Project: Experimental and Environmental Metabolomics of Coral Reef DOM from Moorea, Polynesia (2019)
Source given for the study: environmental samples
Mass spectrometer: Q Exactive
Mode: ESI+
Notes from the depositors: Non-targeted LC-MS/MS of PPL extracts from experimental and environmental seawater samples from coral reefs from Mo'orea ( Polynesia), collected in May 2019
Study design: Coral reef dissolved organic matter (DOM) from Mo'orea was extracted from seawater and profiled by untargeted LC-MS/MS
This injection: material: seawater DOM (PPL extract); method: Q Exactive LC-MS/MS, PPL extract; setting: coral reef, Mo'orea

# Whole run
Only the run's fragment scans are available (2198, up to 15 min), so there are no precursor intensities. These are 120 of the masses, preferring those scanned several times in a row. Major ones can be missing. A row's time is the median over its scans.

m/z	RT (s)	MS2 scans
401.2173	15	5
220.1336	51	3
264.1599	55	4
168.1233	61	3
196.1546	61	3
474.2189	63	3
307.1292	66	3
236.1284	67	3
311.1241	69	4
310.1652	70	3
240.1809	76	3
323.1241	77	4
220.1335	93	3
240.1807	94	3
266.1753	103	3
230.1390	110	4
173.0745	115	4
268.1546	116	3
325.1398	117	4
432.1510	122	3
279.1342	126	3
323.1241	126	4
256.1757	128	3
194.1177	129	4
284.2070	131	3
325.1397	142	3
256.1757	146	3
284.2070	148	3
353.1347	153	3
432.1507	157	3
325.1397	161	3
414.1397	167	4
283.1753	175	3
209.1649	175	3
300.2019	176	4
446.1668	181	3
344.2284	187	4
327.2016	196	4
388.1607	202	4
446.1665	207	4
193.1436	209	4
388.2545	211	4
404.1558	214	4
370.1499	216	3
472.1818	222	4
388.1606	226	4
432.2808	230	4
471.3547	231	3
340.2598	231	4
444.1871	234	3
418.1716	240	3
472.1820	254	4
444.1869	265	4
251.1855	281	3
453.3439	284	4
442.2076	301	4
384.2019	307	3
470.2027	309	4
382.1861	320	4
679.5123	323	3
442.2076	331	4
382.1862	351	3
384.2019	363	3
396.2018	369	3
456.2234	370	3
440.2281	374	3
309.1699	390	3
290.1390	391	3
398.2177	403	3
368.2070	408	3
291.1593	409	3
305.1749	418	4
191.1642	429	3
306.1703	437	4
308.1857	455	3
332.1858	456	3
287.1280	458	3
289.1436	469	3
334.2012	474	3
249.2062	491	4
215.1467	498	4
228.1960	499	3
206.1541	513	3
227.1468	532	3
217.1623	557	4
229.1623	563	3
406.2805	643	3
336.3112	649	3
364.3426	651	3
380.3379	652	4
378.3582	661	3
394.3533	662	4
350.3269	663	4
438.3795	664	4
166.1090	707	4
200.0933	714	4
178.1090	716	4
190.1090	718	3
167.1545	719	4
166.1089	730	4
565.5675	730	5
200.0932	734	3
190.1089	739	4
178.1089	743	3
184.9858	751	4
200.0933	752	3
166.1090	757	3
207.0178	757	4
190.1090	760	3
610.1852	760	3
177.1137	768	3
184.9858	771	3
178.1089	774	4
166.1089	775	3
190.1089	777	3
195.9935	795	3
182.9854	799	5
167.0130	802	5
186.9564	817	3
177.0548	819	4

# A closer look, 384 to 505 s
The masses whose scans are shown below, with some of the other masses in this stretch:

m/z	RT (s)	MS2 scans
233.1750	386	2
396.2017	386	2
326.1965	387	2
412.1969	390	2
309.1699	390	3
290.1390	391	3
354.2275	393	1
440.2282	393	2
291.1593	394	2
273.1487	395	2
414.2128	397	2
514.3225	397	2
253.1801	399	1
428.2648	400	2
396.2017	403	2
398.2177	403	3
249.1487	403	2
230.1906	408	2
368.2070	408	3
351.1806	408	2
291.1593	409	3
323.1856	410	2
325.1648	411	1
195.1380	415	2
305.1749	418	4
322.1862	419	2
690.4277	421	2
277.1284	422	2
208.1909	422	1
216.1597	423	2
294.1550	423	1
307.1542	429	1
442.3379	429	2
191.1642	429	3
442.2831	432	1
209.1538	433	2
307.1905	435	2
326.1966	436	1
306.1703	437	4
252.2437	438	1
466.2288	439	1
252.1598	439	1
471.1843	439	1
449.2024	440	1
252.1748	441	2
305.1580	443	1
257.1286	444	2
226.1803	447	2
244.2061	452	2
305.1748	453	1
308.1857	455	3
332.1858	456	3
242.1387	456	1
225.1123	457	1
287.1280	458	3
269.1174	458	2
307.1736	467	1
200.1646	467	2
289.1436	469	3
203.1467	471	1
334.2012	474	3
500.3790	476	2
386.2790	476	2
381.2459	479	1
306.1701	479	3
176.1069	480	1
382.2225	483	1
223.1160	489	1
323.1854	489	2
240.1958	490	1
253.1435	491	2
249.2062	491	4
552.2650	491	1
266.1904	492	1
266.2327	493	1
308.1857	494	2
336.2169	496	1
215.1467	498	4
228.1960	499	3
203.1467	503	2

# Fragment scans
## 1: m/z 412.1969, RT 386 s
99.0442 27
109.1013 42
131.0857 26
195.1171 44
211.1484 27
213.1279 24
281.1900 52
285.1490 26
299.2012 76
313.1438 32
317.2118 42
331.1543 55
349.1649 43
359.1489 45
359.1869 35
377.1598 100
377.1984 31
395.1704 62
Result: C20H30NO8+; most likely C20H26O8 as [M+NH4]+. No structure assigned. Confidence 0.99.
Fragment ions: 395.1704 C20H27O8+ (loss of NH3) | 377.1598 C20H25O7+ (loss of H2O + NH3) | 359.1489 C20H23O6+ (loss of 2 H2O + NH3) | 349.1649 C19H25O6+ (loss of CH5NO2) | 331.1543 C19H23O5+ | 313.1438 C19H21O4+ | 285.1490 C18H21O3+ | 213.1279 C15H17O+ | 211.1484 C16H19+ | 195.1171 C15H15+ | 131.0857 C10H11+ | 109.1013 C8H13+ | 99.0442 C5H7O2+

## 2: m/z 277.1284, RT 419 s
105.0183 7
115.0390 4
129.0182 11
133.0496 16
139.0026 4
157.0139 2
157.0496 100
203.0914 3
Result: C12H20O7, seen as [M+H]+. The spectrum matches Triethyl citrate, CCOC(=O)CC(O)(CC(=O)OCC)C(=O)OCC (MSI level 2). Belongs to Organic acids and derivatives / Carboxylic acids and derivatives.
Fragment ions: 203.0914 C9H15O5+ (loss of C3H6O2) | 157.0496 C7H9O4+ | 133.0496 C5H9O4+ | 129.0182 C5H5O4+ | 115.0390 C5H7O3+ | 105.0183 C3H5O4+

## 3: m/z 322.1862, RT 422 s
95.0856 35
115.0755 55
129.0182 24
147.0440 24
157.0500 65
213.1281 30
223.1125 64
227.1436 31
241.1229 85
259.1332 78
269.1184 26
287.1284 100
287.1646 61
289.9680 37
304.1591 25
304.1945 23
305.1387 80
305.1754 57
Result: Composition C14H28NO7+; not identified further. A better scan would help confirm this. Much of the strong signal is not assigned to this ion.

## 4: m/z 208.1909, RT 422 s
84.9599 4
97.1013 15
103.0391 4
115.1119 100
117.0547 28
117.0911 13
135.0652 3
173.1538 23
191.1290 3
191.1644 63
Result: C10H26NO3+; most likely C10H22O3 as [M+NH4]+. No structure assigned. Confidence 0.78. Class: Organooxygen compounds.
Fragment ions: 191.1644 C10H23O3+ (loss of NH3) | 173.1538 C10H21O2+ (loss of H2O + NH3) | 115.1119 C7H15O+ | 97.1013 C7H13+
Possible structures for C10H22O3 [M+NH4]+ (probability): 1-(1-butoxypropan-2-yloxy)propan-2-ol, CCCCOCC(C)OCC(C)O: 16% | other: 84%

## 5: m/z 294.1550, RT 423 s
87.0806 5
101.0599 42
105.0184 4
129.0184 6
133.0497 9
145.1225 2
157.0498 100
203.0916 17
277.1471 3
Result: Elutes with scan 2, and together they fit one molecule, C12H20O7, as [M+H]+ there and [M+NH4]+ here. Likely Triethyl citrate, CCOC(=O)CC(O)(CC(=O)OCC)C(=O)OCC (C12H20O7, [M+NH4]+). Confidence 0.85. Class: Carboxylic acids and derivatives.
Fragment ions: 203.0916 C9H15O5+ (loss of C3H9NO2) | 157.0498 C7H9O4+ | 133.0497 C5H9O4+ | 129.0184 C5H5O4+ | 101.0599 C5H9O2+ | 87.0806 C5H11O+
Possible structures for C12H20O7 [M+NH4]+ (probability): Triethyl citrate, CCOC(=O)CC(O)(CC(=O)OCC)C(=O)OCC: 85% | other: 15%

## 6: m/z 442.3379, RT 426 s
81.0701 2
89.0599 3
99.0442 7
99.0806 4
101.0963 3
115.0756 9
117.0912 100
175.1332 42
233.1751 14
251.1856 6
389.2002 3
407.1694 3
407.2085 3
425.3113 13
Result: Likely PPG (7), CC(O)COC(C)COC(C)COC(C)COC(C)COC(C)COC(C)CO (C21H44O8, [M+NH4]+). Confidence 0.74.
Fragment ions: 425.3113 C21H45O8+ (loss of NH3) | 251.1856 C12H27O5+ | 233.1751 C12H25O4+ | 175.1332 C9H19O3+ | 117.0912 C6H13O2+ | 115.0756 C6H11O2+ | 99.0806 C6H11O+ | 99.0442 C5H7O2+
Possible structures for C21H44O8 [M+NH4]+ (probability): PPG (7), CC(O)COC(C)COC(C)COC(C)COC(C)COC(C)COC(C)CO: 74% | CC(O)COCC(C)OCC(C)OCC(C)OCC(C)OCC(C)OCC(C)O: 4% | other: 22%

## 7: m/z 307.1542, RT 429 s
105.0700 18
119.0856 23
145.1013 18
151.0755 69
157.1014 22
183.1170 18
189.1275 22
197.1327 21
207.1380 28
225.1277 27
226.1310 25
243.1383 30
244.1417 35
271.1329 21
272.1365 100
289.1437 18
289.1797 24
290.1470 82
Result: C17H23O5+; most likely C17H22O5 as [M+H]+. No structure assigned. Confidence 0.78.
Fragment ions: 289.1437 C17H21O4+ (loss of H2O) | 271.1329 C17H19O3+ (loss of 2 H2O) | 243.1383 C16H19O2+ (loss of CH2O2 + H2O) | 225.1277 C16H17O+ | 207.1380 C13H19O2+ | 197.1327 C15H17+ | 189.1275 C13H17O+ | 183.1170 C14H15+ | 157.1014 C12H13+ | 151.0755 C9H11O2+ | 145.1013 C11H13+ | 119.0856 C9H11+ | 105.0700 C8H9+
Possible structures for C17H22O5 [M+H]+ (probability): Tenulin, CC1CC2OC(=O)C3(C)C2C(OC3(C)O)C2(C)C(=O)C=CC12: 7% | CC12C(=O)OC3CC4C(=O)CCCC4C4(CCC1(O)OC4)C32: 3% | other: 90%

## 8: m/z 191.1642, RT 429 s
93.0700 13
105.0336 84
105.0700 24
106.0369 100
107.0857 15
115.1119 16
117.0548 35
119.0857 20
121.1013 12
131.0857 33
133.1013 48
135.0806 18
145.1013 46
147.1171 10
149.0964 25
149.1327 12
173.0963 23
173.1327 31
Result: Best ion formula, uncertain: C10H23O3+. A better scan would help confirm this.

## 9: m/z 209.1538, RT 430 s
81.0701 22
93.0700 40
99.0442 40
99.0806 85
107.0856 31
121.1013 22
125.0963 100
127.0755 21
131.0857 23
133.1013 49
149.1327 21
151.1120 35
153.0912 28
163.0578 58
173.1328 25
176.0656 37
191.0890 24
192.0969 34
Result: C13H21O2+; most likely C13H20O2 as [M+H]+. No structure assigned. Confidence 0.79.
Fragment ions: 173.1328 C13H17+ (loss of 2 H2O) | 153.0912 C9H13O2+ (loss of C4H8) | 151.1120 C10H15O+ (loss of C3H6O) | 149.1327 C11H17+ (loss of C2H4O2) | 133.1013 C10H13+ (loss of C3H8O2) | 131.0857 C10H11+ | 127.0755 C7H11O2+ (loss of C6H10) | 125.0963 C8H13O+ (loss of C5H8O) | 121.1013 C9H13+ (loss of C4H8O2) | 107.0856 C8H11+ | 99.0806 C6H11O+ | 99.0442 C5H7O2+ | 93.0700 C7H9+ | 81.0701 C6H9+

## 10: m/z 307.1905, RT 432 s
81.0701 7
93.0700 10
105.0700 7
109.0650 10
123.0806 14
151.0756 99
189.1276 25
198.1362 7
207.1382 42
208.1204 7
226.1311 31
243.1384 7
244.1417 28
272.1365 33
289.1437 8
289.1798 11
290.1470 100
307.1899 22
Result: Composition C18H27O4+; not identified further. A better scan would help confirm this. Confidence 0.98.
Fragment ions: 307.1899 precursor | 289.1798 C18H25O3+ (loss of H2O) | 243.1384 C16H19O2+ | 207.1382 C13H19O2+ | 189.1276 C13H17O+ | 151.0756 C9H11O2+ | 123.0806 C8H11O+ | 109.0650 C7H9O+ | 105.0700 C8H9+ | 93.0700 C7H9+ | 81.0701 C6H9+

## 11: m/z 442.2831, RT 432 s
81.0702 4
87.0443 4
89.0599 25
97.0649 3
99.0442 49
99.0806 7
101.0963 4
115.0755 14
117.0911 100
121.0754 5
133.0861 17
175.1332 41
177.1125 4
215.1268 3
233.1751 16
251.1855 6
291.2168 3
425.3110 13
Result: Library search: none. Ranked ion formulas (unconfirmed): C20H44NO7S+, score 0.10. Low-mass fragments fit 133.0861 C6H13O3+, 117.0911 C6H13O2+, 115.0755 C6H11O2+, 99.0806 C6H11O+, 99.0442 C5H7O2+, 89.0599 C4H9O2+. Often a marker: 133.0861 (polyethylene glycol unit), 89.0599 (polyethylene glycol unit); isomers are possible.

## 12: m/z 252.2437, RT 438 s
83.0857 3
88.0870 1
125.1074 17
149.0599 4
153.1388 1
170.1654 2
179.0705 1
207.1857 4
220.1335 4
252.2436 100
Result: C15H30N3+; most likely C15H29N3 as [M+H]+. No structure assigned. Confidence 0.81.
Fragment ions: 252.2436 precursor | 207.1857 C13H23N2+ (loss of C2H7N) | 170.1654 C9H20N3+ (loss of C6H10) | 153.1388 C9H17N2+ (loss of C6H13N) | 125.1074 C7H13N2+ | 83.0857 C6H11+
Possible structures for C15H29N3 [M+H]+ (probability): 2,3-dicyclohexyl-1,1-dimethylguanidine, CN(C)C(=NC1CCCCC1)NC1CCCCC1: 46% | other: 54%

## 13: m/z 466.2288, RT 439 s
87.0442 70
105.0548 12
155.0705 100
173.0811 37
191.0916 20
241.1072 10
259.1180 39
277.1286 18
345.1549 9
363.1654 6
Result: Likely CC(O)CC(=O)OC(C)CC(=O)OC(C)CC(=O)OC(C)CC(=O)OC(C)CC(=O)O (C20H32O11, [M+NH4]+). Confidence 0.74. Class: Carboxylic acids and derivatives.
Fragment ions: 363.1654 C16H27O9+ | 345.1549 C16H25O8+ | 277.1286 C12H21O7+ | 259.1180 C12H19O6+ | 241.1072 C12H17O5+ | 191.0916 C8H15O5+ | 173.0811 C8H13O4+ | 155.0705 C8H11O3+ | 105.0548 C4H9O3+ | 87.0442 C4H7O2+
Possible structures for C20H32O11 [M+NH4]+ (probability): CC(O)CC(=O)OC(C)CC(=O)OC(C)CC(=O)OC(C)CC(=O)OC(C)CC(=O)O: 74% | other: 26%

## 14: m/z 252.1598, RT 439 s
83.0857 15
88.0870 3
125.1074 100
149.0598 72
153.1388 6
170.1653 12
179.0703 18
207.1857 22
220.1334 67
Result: Composition C14H22NO3+; not identified further. A better scan would help confirm this. Confidence 0.96.
Fragment ions: 220.1334 C13H18NO2+ (loss of CH4O) | 179.0703 C10H11O3+ (loss of C4H11N) | 149.0598 C9H9O2+ | 83.0857 C6H11+

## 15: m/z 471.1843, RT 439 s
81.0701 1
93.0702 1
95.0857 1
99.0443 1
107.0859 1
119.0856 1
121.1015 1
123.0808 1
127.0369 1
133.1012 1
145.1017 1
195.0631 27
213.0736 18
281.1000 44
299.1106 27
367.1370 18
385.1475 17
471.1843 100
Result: Appears at about the same time as scan 13, and the two masses fit one molecule, C20H32O11, as [M+NH4]+ there and [M+Na]+ here. Likely CC(O)CC(=O)OC(C)CC(=O)OC(C)CC(=O)OC(C)CC(=O)OC(C)CC(=O)O (C20H32O11, [M+Na]+). Confidence 0.77. Class: Carboxylic acids and derivatives.
Fragment ions: 471.1843 precursor | 385.1475 C16H26NaO9+ (loss of C4H6O2) | 367.1370 C16H24NaO8+ | 299.1106 C12H20NaO7+ | 281.1000 C12H18NaO6+ | 213.0736 C8H14NaO5+ | 195.0631 C8H12NaO4+
Possible structures for C20H32O11 [M+Na]+ (probability): CC(O)CC(=O)OC(C)CC(=O)OC(C)CC(=O)OC(C)CC(=O)OC(C)CC(=O)O: 77% | other: 23%

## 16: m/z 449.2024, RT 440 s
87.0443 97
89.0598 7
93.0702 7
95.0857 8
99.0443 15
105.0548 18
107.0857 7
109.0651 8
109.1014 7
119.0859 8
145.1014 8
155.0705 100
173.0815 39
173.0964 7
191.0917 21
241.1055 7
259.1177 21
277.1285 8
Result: Appears at about the same time as scan 13, and the two masses fit one molecule, C20H32O11, as [M+NH4]+ there and [M+H]+ here. Tentatively CC(O)CC(=O)OC(C)CC(=O)OC(C)CC(=O)OC(C)CC(=O)OC(C)CC(=O)O or a related isomer (C20H32O11, [M+H]+). Confidence 0.51. Class: Carboxylic acids and derivatives.
Fragment ions: 277.1285 C12H21O7+ | 259.1177 C12H19O6+ | 191.0917 C8H15O5+ | 173.0964 C12H13O+ | 173.0815 C8H13O4+ | 155.0705 C8H11O3+ | 145.1014 C11H13+ | 119.0859 C9H11+ | 109.1014 C8H13+ | 109.0651 C7H9O+ | 107.0857 C8H11+ | 105.0548 C4H9O3+ | 99.0443 C5H7O2+ | 95.0857 C7H11+ | 93.0702 C7H9+ | 89.0598 C4H9O2+ | 87.0443 C4H7O2+
Possible structures for C20H32O11 [M+H]+ (probability): CC(O)CC(=O)OC(C)CC(=O)OC(C)CC(=O)OC(C)CC(=O)OC(C)CC(=O)O: 31% | other: 69%

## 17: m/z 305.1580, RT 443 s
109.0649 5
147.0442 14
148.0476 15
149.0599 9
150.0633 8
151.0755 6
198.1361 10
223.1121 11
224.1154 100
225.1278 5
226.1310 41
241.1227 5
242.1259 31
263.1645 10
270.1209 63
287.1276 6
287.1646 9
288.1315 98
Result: Composition C17H22NO4+; not identified further. What was isolated is the M+1 isotope of that ion.

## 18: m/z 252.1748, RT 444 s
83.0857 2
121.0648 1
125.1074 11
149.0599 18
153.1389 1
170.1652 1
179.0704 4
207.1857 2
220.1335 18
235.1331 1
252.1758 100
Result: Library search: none. Formula: undetermined.

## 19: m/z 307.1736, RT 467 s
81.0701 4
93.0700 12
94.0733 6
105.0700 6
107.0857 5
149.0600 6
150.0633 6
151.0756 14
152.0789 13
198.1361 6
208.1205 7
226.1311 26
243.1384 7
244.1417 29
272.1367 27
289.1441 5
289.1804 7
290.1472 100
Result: Best ion formula, uncertain: C17H24NO4+. What was isolated is the M+1 isotope of that ion.

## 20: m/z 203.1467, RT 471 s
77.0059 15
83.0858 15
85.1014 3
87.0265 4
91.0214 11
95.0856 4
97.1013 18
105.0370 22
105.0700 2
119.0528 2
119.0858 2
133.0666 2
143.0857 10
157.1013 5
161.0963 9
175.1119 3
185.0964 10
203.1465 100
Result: C11H23OS+; most likely C11H22OS as [M+H]+. No structure assigned. Confidence 0.71.
Fragment ions: 203.1465 precursor | 119.0528 C5H11OS+ (loss of C6H12) | 105.0370 C4H9OS+ (loss of C7H14) | 97.1013 C7H13+ | 95.0856 C7H11+ | 91.0214 C3H7OS+ | 87.0265 C4H7S+ | 85.1014 C6H13+ | 83.0858 C6H11+ | 77.0059 C2H5OS+

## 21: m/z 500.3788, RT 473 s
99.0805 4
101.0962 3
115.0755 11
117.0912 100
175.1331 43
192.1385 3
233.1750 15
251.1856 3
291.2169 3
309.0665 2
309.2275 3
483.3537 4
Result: Likely PPG (8), CC(O)COC(C)COC(C)COC(C)COC(C)COC(C)COC(C)COC(C)CO (C24H50O9, [M+NH4]+). Confidence 0.77. Class: Organooxygen compounds.
Fragment ions: 483.3537 C24H51O9+ (loss of NH3) | 233.1750 C12H25O4+ | 175.1331 C9H19O3+ | 117.0912 C6H13O2+ | 115.0755 C6H11O2+ | 99.0805 C6H11O+
Possible structures for C24H50O9 [M+NH4]+ (probability): PPG (8), CC(O)COC(C)COC(C)COC(C)COC(C)COC(C)COC(C)COC(C)CO: 77% | OCCCOCCCOCCCOCCCOCCCOCCCOCCCOCCCO: 5% | CC(O)COC(C)COC(C)COC(C)COCC(C)OCC(C)OCC(C)OCC(C)O: 4% | other: 14%

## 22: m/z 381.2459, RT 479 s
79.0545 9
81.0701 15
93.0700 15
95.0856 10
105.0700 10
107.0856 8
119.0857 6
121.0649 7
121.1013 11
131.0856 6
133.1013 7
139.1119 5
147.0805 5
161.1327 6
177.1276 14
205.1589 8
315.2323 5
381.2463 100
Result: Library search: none. Ranked ion formulas (unconfirmed): C22H37O3S+, score 0.55. Assuming C22H37O3S+: fragments: 315.2323 C21H31O2+, 205.1589 C14H21O+, 177.1276 C12H17O+, 161.1327 C12H17+, 147.0805 C10H11O+, 139.1119 C9H15O+, 133.1013 C10H13+, 131.0856 C10H11+, 121.1013 C9H13+, 121.0649 C8H9O+, 119.0857 C9H11+, 107.0856 C8H11+, 105.0700 C8H9+, 95.0856 C7H11+, 93.0700 C7H9+, 81.0701 C6H9+, 79.0545 C6H7+.

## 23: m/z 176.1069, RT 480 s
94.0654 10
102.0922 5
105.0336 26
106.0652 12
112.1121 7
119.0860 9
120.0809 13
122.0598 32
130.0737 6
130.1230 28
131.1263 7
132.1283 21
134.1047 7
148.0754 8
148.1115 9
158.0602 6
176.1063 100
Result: Best ion formula, uncertain: C11H14NO+. A better scan would help confirm this. Confidence 0.84.
Fragment ions: 176.1063 precursor | 148.1115 C10H14N+ (loss of CO) | 148.0754 C9H10NO+ (loss of C2H4) | 122.0598 C7H8NO+ (loss of C4H6) | 120.0809 C8H10N+ (loss of C3H4O) | 119.0860 C9H11+ (loss of C2H3NO) | 106.0652 C7H8N+ (loss of C4H6O) | 105.0336 C7H5O+ (loss of C4H9N) | 94.0654 C6H8N+ (loss of C5H6O)

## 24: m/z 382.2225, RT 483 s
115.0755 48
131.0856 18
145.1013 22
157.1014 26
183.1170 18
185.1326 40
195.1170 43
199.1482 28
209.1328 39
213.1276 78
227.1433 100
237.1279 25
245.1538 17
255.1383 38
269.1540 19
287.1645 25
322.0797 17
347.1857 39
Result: C20H32NO6+; most likely C20H28O6 as [M+NH4]+. No structure assigned. Confidence 0.98.
Fragment ions: 347.1857 C20H27O5+ (loss of H2O + NH3) | 287.1645 C18H23O3+ | 269.1540 C18H21O2+ | 255.1383 C17H19O2+ | 245.1538 C16H21O2+ | 237.1279 C17H17O+ | 209.1328 C16H17+ | 199.1482 C15H19+ | 195.1170 C15H15+ | 185.1326 C14H17+ | 183.1170 C14H15+ | 157.1014 C12H13+ | 145.1013 C11H13+ | 131.0856 C10H11+ | 115.0755 C6H11O2+

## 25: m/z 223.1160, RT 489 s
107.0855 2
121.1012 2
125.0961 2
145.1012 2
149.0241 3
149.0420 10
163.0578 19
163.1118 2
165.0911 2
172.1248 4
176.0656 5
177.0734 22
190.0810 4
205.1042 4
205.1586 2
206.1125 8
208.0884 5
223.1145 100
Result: C13H19OS+; most likely C13H18OS as [M+H]+. No structure assigned. Confidence 0.80.
Fragment ions: 223.1145 precursor | 206.1125 C13H18S+• | 205.1042 C13H17S+ (loss of H2O) | 190.0810 C12H14S+• | 177.0734 C11H13S+ (loss of C2H6O) | 176.0656 C11H12S+• | 172.1248 C13H16+• | 163.1118 C11H15O+ (loss of C2H4S) | 163.0578 C10H11S+ (loss of C3H8O) | 149.0420 C9H9S+ (loss of C4H10O) | 145.1012 C11H13+ (loss of C2H6OS) | 125.0961 C8H13O+ (loss of C5H6S) | 121.1012 C9H13+ | 107.0855 C8H11+

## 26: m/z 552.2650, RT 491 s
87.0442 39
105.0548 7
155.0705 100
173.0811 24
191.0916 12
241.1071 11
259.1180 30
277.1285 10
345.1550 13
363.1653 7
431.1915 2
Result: Likely CC(O)CC(=O)OC(C)CC(=O)OC(C)CC(=O)OC(C)CC(=O)OC(C)CC(=O)OC(C)CC(=O)O (C24H38O13, [M+NH4]+). Confidence 0.76. Class: Carboxylic acids and derivatives.
Fragment ions: 363.1653 C16H27O9+ | 345.1550 C16H25O8+ | 277.1285 C12H21O7+ | 259.1180 C12H19O6+ | 241.1071 C12H17O5+ | 191.0916 C8H15O5+ | 173.0811 C8H13O4+ | 155.0705 C8H11O3+ | 105.0548 C4H9O3+ | 87.0442 C4H7O2+
Possible structures for C24H38O13 [M+NH4]+ (probability): CC(O)CC(=O)OC(C)CC(=O)OC(C)CC(=O)OC(C)CC(=O)OC(C)CC(=O)OC(C)CC(=O)O: 76% | other: 24%

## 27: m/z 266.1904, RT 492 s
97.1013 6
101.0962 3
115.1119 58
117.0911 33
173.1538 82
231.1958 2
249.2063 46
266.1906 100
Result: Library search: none. Formula: undetermined. Low-mass fragments fit 173.1538 C10H21O2+, 117.0911 C6H13O2+, 115.1119 C7H15O+.

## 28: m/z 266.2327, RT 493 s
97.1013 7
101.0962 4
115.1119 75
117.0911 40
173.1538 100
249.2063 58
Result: Likely Tri(propylene glycol) butyl ether, CCCCOCC(C)OCC(C)OCC(C)O (C13H28O4, [M+NH4]+). Confidence 0.71. Class: Organooxygen compounds.
Fragment ions: 249.2063 C13H29O4+ (loss of NH3) | 173.1538 C10H21O2+ (piece *C(C)COC(C)COCCCC) | 117.0911 C6H13O2+ (piece *CC(C)OCC(C)O) | 115.1119 C7H15O+ (piece *C(C)COCCCC) | 101.0962 C6H13O+ | 97.1013 C7H13+
Possible structures for C13H28O4 [M+NH4]+ (probability): Tri(propylene glycol) butyl ether, CCCCOCC(C)OCC(C)OCC(C)O: 71% | 3-[3-(3-butoxypropoxy)propoxy]propan-1-ol, CCCCOCCCOCCCOCCCO: 8% | other: 21%

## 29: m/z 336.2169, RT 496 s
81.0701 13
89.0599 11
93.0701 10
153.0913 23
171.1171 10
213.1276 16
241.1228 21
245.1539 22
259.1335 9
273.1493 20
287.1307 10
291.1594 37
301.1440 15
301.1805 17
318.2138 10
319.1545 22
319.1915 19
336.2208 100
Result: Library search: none. Ranked ion formulas (unconfirmed): C19H30NO4+, score 0.82. Top candidate: [M+NH4]+ of C19H26O4. Assuming C19H30NO4+: assigned ions: 319.1915 C19H27O4+, 301.1805 C19H25O3+, 291.1594 C17H23O4+, 273.1493 C17H21O3+, 259.1335 C16H19O3+, 245.1539 C16H21O2+, 241.1228 C16H17O2+, 171.1171 C13H15+, 153.0913 C9H13O2+, 93.0701 C7H9+, 81.0701 C6H9+. Precursor loses NH3 to 319.1915, H2O + NH3 to 301.1805, C2H7N to 291.1594, C3H9NO2 to 245.1539.

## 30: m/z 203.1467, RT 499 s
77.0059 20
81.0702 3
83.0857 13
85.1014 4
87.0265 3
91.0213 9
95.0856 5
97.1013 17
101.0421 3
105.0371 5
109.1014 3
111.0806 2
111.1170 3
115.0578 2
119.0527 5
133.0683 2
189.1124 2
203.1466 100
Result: C11H23OS+; most likely C11H22OS as [M+H]+. No structure assigned. Confidence 0.73.
Fragment ions: 203.1466 precursor | 133.0683 C6H13OS+ (loss of C5H10) | 119.0527 C5H11OS+ (loss of C6H12) | 115.0578 C6H11S+ (loss of C5H12O) | 111.1170 C8H15+ (loss of C3H8OS) | 111.0806 C7H11O+ | 109.1014 C8H13+ | 105.0371 C4H9OS+ (loss of C7H14) | 101.0421 C5H9S+ | 97.1013 C7H13+ | 95.0856 C7H11+ | 91.0213 C3H7OS+ | 87.0265 C4H7S+ | 85.1014 C6H13+ | 83.0857 C6H11+ | 81.0702 C6H9+ | 77.0059 C2H5OS+

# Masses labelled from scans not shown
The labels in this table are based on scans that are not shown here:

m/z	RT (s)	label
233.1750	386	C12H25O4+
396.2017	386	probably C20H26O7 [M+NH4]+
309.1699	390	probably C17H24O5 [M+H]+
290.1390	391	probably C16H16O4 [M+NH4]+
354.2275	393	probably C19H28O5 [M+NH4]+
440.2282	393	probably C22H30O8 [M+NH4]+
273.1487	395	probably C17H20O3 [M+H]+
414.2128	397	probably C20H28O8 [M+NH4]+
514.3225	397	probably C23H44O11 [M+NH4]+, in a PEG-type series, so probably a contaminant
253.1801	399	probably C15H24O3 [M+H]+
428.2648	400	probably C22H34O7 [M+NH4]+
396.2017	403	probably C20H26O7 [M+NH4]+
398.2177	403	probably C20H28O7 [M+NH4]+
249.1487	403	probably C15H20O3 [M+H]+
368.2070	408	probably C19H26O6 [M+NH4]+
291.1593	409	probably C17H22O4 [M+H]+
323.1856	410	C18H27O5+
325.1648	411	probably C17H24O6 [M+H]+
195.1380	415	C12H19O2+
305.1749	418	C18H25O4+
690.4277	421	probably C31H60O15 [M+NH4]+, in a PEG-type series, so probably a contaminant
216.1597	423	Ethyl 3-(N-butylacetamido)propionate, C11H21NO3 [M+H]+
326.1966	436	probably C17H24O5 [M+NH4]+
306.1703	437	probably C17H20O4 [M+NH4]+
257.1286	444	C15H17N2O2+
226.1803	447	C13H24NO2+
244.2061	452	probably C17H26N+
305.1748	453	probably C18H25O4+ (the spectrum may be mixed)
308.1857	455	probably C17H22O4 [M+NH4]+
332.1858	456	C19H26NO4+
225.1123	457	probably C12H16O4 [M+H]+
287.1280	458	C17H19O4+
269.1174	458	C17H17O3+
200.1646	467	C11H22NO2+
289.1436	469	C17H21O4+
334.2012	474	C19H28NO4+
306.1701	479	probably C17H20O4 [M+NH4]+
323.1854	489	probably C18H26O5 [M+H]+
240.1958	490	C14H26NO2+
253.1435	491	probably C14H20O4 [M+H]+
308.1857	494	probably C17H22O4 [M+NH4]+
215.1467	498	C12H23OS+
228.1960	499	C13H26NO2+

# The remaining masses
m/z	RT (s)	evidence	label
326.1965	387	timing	probably [M+NH4]+ of the molecule that gives 309.1699 (C17H24O5)
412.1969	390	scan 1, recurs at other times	probably C20H26O8 [M+NH4]+ (perhaps background, or a peak's tail)
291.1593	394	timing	probably [M+H-H2O]+ of the molecule that gives 309.1699 (C17H24O5)
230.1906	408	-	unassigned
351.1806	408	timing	probably [M+H]+ of the molecule that gives 368.2070 (C19H26O6)
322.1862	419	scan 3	probably C14H28NO7+ (the spectrum may be mixed)
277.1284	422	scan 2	putatively Triethyl citrate, C12H20O7 [M+H]+, usually a lab contaminant
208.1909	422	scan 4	probably C10H22O3 [M+NH4]+
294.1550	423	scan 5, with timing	probably [M+NH4]+ of the molecule that gives 277.1284 (putatively Triethyl citrate), usually a lab contaminant
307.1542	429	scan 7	probably C17H22O5 [M+H]+
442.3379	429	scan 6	likely PPG (7), C21H44O8 [M+NH4]+, usually a lab contaminant
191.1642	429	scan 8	tentatively C10H23O3+
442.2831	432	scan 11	unassigned
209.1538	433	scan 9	probably C13H20O2 [M+H]+
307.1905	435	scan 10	probably C18H27O4+
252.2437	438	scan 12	probably C15H29N3 [M+H]+
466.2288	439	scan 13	likely CC(O)CC(=O)OC(C)CC(=O)OC(C)CC(=O)OC(C)CC(=O)OC(C)CC(=O)O, C20H32O11 [M+NH4]+
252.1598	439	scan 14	probably C14H22NO3+
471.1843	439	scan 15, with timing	probably [M+Na]+ of the molecule that gives 466.2288 (C20H32O11)
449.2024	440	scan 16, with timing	probably [M+H]+ of the molecule that gives 466.2288 (C20H32O11)
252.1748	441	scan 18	unassigned
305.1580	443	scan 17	perhaps an isotope peak of C17H22NO4+
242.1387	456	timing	probably [M+NH4]+ of the molecule that gives 225.1123 (C12H16O4)
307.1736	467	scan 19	perhaps an isotope peak of C17H24NO4+
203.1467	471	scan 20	probably C11H22OS [M+H]+
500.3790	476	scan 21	likely PPG (8), C24H50O9 [M+NH4]+, usually a lab contaminant
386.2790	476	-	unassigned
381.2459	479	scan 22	unassigned
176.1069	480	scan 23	tentatively C11H14NO+
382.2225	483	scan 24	probably C20H28O6 [M+NH4]+
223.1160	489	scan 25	probably C13H18OS [M+H]+
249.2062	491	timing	probably [M+H]+ of the molecule that gives 266.2327 (likely Tri(propylene glycol) butyl ether), usually a lab contaminant
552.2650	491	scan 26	likely CC(O)CC(=O)OC(C)CC(=O)OC(C)CC(=O)OC(C)CC(=O)OC(C)CC(=O)OC(C)CC(=O)O, C24H38O13 [M+NH4]+, usually a lab contaminant
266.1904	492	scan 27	unassigned
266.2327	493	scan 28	likely Tri(propylene glycol) butyl ether, C13H28O4 [M+NH4]+, usually a lab contaminant
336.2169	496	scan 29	unassigned
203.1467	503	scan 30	probably C11H22OS [M+H]+

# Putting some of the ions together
- At 390 s, 3 masses probably come from one molecule, C17H24O5: 309.1699 [M+H]+, 326.1965 [M+NH4]+ and 291.1593 [M+H-H2O]+.
- At 408 s, 2 masses probably come from one molecule, C19H26O6: 368.2070 [M+NH4]+ and 351.1806 [M+H]+.
- At 422 s, 2 masses probably come from one molecule, putatively Triethyl citrate (C12H20O7), usually a lab contaminant: 277.1284 [M+H]+ and 294.1550 [M+NH4]+.
- At 439 s, 3 masses probably come from one molecule, likely CC(O)CC(=O)OC(C)CC(=O)OC(C)CC(=O)OC(C)CC(=O)OC(C)CC(=O)O (C20H32O11): 466.2288 [M+NH4]+, 449.2024 [M+H]+ and 471.1843 [M+Na]+.
- At 457 s, 2 masses probably come from one molecule, C12H16O4: 225.1123 [M+H]+ and 242.1387 [M+NH4]+.
- At 493 s, 2 masses probably come from one molecule, likely Tri(propylene glycol) butyl ether (C13H28O4), usually a lab contaminant: 266.2327 [M+NH4]+ and 249.2062 [M+H]+.